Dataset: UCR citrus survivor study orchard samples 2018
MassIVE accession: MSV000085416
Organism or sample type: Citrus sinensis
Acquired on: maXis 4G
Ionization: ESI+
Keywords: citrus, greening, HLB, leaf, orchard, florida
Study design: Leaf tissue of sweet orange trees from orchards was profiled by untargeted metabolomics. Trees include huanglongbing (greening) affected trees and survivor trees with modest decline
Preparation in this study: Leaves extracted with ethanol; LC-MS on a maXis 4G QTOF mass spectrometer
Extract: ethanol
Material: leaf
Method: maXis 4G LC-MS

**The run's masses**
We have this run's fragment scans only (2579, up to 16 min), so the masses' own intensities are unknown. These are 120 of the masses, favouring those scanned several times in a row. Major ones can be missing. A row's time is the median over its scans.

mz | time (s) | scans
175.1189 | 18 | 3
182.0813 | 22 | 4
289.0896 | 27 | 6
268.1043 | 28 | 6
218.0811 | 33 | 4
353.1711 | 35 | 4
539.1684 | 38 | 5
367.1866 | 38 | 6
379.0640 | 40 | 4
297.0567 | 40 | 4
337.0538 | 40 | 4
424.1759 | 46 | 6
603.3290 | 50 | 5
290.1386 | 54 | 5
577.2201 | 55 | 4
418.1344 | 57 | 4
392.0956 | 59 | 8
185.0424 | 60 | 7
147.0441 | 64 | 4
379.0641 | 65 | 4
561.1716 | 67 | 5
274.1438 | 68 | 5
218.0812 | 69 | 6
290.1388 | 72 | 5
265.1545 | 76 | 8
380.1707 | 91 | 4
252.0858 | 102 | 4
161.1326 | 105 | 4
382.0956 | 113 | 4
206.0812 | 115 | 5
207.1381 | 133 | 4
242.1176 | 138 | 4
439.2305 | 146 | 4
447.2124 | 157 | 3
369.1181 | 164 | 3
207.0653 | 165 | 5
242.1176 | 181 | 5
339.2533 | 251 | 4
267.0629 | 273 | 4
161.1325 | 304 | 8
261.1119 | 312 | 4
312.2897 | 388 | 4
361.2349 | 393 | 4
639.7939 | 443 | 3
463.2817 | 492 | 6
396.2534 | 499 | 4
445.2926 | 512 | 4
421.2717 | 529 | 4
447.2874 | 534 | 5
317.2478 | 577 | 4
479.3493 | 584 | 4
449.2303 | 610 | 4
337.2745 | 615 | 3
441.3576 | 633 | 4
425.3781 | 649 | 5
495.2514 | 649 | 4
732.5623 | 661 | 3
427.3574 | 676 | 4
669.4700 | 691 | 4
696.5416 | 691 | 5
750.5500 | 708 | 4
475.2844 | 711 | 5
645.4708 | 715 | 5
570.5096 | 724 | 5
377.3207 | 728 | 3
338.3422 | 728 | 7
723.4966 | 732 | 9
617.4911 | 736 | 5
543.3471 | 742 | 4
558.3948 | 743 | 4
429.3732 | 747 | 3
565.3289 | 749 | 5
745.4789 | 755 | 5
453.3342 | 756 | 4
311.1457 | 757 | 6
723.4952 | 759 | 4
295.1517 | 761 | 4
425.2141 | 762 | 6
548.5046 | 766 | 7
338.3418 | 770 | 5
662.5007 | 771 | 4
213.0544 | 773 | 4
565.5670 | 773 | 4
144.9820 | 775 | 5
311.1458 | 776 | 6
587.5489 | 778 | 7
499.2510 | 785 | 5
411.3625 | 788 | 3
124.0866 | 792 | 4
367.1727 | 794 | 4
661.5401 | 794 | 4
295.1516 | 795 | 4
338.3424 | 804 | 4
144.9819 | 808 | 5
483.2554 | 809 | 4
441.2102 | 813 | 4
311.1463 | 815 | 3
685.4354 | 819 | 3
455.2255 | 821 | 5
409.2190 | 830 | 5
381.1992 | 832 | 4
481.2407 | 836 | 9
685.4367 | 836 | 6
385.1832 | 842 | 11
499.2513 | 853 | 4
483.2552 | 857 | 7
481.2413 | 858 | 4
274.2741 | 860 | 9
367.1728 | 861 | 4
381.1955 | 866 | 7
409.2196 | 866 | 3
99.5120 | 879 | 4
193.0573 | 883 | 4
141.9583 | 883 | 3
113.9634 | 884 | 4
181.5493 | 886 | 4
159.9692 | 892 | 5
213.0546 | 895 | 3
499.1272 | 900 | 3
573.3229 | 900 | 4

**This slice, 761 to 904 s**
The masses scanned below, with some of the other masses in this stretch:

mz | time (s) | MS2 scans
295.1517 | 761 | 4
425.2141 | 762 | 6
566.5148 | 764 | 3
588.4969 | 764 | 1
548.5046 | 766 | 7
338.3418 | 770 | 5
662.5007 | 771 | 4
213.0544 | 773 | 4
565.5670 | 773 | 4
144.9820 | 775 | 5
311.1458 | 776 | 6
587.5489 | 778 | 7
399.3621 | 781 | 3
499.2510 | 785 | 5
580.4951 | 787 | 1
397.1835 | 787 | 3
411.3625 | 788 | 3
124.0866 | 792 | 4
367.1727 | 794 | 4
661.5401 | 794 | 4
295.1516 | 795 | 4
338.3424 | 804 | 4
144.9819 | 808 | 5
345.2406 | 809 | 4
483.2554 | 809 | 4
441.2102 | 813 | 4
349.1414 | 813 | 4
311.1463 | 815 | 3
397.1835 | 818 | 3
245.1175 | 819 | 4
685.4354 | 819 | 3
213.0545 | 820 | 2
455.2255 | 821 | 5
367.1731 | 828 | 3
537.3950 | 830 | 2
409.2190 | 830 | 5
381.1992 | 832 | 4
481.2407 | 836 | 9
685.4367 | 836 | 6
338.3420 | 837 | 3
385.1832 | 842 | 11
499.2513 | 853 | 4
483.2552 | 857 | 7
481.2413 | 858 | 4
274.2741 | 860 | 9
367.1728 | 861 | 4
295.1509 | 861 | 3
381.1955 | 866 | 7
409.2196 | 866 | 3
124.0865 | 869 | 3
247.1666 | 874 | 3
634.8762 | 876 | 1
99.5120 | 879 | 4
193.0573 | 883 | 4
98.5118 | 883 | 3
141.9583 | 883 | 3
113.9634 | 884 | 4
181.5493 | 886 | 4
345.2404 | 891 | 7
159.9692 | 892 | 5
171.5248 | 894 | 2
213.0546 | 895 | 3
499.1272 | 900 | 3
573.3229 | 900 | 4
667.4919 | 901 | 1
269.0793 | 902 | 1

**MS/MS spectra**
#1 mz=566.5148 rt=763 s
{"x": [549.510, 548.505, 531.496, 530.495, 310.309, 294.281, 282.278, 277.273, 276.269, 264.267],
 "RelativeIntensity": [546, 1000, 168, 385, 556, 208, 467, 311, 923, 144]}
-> C35H68NO4+; most likely C35H67NO4 as [M+H]+. No structure assigned. Confidence 0.99.
Peak formulas, by exact mass:
- m/z 264.267 C18H34N+
- m/z 276.269 C19H34N+
- m/z 310.309 C20H40NO+
- m/z 530.495 C35H64NO2+ loss of 2 H2O
- m/z 548.505 C35H66NO3+ loss of H2O

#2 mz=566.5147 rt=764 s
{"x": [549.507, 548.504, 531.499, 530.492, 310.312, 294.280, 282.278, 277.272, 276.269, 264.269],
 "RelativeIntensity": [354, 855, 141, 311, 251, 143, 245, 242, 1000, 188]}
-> C35H68NO4+; most likely C35H67NO4 as [M+H]+. No structure assigned. Confidence 0.99.
Peak formulas, by exact mass:
- m/z 264.269 C18H34N+
- m/z 276.269 C19H34N+
- m/z 282.278 C18H36NO+
- m/z 294.280 C19H36NO+
- m/z 310.312 C20H40NO+
- m/z 530.492 C35H64NO2+ loss of 2 H2O
- m/z 531.499 C35H65NO2+•
- m/z 548.504 C35H66NO3+ loss of H2O

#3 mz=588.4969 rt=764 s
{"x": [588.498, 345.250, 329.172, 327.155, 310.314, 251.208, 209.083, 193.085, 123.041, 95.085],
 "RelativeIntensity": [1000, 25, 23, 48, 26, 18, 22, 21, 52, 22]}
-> Comes out with scan 1, and the two masses fit one molecule, C35H67NO4, as [M+H]+ there and [M+Na]+ here. That would make the ion C35H67NNaO4+.

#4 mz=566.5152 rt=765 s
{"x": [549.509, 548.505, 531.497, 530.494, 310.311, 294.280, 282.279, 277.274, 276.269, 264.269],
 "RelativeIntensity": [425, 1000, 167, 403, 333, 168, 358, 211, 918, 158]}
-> C35H68NO4+; most likely C35H67NO4 as [M+H]+. No structure assigned. Confidence 0.99.
Peak formulas, by exact mass:
- m/z 264.269 C18H34N+
- m/z 276.269 C19H34N+
- m/z 282.279 C18H36NO+
- m/z 294.280 C19H36NO+
- m/z 310.311 C20H40NO+
- m/z 530.494 C35H64NO2+ loss of 2 H2O
- m/z 548.505 C35H66NO3+ loss of H2O

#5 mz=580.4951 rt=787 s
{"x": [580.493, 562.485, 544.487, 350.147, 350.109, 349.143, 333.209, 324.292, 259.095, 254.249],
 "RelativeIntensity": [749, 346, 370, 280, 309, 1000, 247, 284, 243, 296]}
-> Ion formula probably C35H66NO5+. A better scan would help confirm this.

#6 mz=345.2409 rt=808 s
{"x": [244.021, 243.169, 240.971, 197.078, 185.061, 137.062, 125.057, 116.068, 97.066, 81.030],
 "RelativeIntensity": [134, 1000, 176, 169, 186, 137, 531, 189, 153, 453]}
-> Ion formula probably C20H34NaO3+. A better scan would help confirm this. Much of the strong signal is not assigned to this ion.

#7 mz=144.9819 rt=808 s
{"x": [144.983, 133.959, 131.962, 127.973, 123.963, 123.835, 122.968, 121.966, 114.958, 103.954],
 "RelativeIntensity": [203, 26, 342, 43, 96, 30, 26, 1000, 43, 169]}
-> Reads as inorganic or metal-containing ion. Confidence 0.80.

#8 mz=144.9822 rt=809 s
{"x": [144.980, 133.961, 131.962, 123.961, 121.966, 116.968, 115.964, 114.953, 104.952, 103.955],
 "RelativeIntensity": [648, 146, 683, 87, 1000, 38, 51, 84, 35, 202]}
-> Reads as inorganic or metal-containing ion. Confidence 0.80.

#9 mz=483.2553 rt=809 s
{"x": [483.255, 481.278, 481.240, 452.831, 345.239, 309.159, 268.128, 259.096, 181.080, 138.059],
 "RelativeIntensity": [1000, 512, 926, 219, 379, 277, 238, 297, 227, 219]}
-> Unknown.

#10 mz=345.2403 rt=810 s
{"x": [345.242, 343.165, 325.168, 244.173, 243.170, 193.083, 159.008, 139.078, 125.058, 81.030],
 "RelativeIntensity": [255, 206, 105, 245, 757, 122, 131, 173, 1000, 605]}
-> Ion formula probably C20H34NaO3+.

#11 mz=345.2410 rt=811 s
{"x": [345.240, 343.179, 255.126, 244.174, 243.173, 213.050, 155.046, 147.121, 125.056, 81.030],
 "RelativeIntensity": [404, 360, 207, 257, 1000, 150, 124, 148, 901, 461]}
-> Ion formula probably C20H34NaO3+. A better scan would help confirm this. Confidence 0.81.
Peak formulas, by exact mass:
- m/z 81.030 C3H6NaO+
- m/z 125.056 C5H10NaO2+
- m/z 243.173 C15H24NaO+
- m/z 345.240 C20H34NaO3+ (precursor)

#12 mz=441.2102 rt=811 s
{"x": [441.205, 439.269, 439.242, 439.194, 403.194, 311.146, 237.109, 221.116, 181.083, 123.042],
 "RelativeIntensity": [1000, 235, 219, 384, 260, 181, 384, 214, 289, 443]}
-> No confident match or formula.

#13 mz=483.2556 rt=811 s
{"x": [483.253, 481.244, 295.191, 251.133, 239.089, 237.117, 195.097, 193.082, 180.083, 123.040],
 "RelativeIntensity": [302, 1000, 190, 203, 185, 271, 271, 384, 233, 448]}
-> Unknown.

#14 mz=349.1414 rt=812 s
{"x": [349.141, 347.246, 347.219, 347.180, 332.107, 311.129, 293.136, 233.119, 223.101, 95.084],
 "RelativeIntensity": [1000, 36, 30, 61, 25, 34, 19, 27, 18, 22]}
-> Composition C20H22NaO4+; not identified further. Another ion of the same compound would help confirm this.

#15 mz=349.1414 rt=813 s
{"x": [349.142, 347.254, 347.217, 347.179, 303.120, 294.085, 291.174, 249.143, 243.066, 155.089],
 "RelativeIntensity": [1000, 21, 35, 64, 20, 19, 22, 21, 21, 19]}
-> Composition C20H22NaO4+; not identified further. Another ion of the same compound would help confirm this.

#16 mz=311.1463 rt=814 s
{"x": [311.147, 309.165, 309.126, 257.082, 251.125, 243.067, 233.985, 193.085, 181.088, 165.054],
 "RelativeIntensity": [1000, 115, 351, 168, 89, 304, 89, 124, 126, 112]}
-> Ion formula probably C14H24NaO6+.

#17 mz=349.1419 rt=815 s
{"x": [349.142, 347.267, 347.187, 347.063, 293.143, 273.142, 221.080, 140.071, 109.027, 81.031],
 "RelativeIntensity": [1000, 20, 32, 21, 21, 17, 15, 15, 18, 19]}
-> Ion formula probably C20H22NaO4+. Another ion of the same compound would help confirm this.

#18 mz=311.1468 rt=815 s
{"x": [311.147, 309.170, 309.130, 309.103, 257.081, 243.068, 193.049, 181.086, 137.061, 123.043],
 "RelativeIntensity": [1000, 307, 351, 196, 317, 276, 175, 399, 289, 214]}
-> Ion formula probably C14H24NaO6+.

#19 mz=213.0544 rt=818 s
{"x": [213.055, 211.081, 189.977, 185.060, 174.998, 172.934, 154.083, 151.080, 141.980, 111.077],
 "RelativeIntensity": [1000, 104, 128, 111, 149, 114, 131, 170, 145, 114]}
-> Ion formula probably C13H9O3+. A better scan would help confirm this.

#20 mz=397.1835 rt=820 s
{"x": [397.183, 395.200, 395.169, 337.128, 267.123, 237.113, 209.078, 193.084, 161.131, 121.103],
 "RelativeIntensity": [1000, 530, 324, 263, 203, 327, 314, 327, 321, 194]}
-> Unassigned.

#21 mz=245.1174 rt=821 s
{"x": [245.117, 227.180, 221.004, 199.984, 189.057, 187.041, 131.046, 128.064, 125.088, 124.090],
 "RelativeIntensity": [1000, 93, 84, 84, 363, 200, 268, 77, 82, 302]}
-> Ion formula probably C15H17O3+.

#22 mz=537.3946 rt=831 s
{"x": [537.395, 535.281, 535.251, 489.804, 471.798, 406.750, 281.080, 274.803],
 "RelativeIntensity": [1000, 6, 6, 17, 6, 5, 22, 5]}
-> Ion formula probably C35H53O4+.

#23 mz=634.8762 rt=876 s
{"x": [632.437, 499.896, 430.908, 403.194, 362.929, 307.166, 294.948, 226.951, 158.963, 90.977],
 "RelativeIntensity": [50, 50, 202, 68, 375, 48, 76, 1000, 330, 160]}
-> Reads as salt cluster ion. Confidence 0.80.

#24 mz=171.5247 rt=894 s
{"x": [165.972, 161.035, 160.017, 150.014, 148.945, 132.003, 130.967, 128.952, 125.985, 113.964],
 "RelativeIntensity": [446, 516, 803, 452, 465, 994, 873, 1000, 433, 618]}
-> Reads as inorganic or metal-containing ion. Confidence 0.65.

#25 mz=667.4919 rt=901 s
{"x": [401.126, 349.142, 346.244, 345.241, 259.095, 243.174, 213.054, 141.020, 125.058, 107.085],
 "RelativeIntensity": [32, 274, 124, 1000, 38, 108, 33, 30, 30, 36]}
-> Ion formula probably C40H68NaO6+. Confidence 0.57.
Peak formulas, by exact mass:
- m/z 243.174 C17H23O+

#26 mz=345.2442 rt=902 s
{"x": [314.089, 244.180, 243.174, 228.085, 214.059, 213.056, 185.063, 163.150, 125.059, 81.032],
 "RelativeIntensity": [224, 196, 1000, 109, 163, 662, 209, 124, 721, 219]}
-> Ion formula probably C22H33O3+. A better scan would help confirm this.

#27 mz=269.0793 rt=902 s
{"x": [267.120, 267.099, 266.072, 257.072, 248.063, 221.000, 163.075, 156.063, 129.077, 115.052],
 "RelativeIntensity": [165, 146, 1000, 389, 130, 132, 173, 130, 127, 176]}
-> Ion formula probably C16H13O4+. A better scan would help confirm this. Much of the strong signal is not assigned to this ion.

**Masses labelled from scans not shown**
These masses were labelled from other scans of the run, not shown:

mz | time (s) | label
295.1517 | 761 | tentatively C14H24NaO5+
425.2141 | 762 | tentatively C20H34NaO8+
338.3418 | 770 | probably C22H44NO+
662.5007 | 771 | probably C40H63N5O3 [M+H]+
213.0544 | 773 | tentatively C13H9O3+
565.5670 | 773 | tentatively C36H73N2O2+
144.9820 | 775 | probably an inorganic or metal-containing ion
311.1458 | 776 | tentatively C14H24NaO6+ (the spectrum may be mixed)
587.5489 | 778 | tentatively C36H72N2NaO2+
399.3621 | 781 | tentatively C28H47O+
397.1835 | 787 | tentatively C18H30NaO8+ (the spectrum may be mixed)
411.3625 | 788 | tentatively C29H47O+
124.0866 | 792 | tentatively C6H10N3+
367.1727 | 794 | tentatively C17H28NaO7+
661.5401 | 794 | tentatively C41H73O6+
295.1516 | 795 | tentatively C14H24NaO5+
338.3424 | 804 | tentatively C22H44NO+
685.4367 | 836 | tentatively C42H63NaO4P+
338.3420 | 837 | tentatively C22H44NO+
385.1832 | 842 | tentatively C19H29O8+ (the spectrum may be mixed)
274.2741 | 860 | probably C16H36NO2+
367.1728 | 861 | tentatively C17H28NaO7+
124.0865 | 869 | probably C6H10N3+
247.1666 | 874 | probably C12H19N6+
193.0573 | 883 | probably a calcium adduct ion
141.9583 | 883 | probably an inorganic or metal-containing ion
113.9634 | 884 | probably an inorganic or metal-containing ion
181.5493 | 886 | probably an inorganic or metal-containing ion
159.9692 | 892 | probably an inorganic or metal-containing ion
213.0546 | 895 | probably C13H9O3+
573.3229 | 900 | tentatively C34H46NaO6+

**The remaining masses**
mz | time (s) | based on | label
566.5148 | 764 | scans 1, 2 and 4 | probably C35H67NO4 [M+H]+
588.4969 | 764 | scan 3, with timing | probably [M+Na]+ of the molecule that gives 566.5148 (C35H67NO4)
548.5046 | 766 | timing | probably [M+H-H2O]+ of the molecule that gives 566.5148 (C35H67NO4)
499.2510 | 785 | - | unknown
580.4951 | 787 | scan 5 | tentatively C35H66NO5+
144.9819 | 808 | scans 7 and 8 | probably an inorganic or metal-containing ion
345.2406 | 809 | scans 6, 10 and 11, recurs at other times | tentatively C20H34NaO3+ (the spectrum may be mixed) (perhaps background, or a peak's tail)
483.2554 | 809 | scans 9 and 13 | unknown
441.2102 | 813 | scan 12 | unknown
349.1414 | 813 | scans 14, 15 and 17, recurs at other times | probably C20H22NaO4+ (perhaps background, or a peak's tail)
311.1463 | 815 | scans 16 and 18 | tentatively C14H24NaO6+
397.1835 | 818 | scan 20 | unknown
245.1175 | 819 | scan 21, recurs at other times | tentatively C15H17O3+ (perhaps background, or a peak's tail)
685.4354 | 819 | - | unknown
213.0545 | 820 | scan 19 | tentatively C13H9O3+
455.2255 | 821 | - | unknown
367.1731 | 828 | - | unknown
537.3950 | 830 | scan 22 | tentatively C35H53O4+
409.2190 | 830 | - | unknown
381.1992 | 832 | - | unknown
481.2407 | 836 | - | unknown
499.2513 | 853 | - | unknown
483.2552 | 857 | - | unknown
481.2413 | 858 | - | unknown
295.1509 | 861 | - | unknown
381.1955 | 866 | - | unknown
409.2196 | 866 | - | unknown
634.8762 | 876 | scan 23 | probably a salt cluster ion
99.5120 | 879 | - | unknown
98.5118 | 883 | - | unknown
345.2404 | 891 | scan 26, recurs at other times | tentatively C22H33O3+ (perhaps background, or a peak's tail)
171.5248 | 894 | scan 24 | probably an inorganic or metal-containing ion
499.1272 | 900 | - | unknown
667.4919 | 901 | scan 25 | tentatively C40H68NaO6+
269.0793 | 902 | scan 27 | tentatively C16H13O4+ (the spectrum may be mixed)

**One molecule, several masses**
- At 764 s, 3 masses probably come from one molecule, C35H67NO4: 566.5148 [M+H]+, 588.4969 [M+Na]+ and 548.5046 [M+H-H2O]+.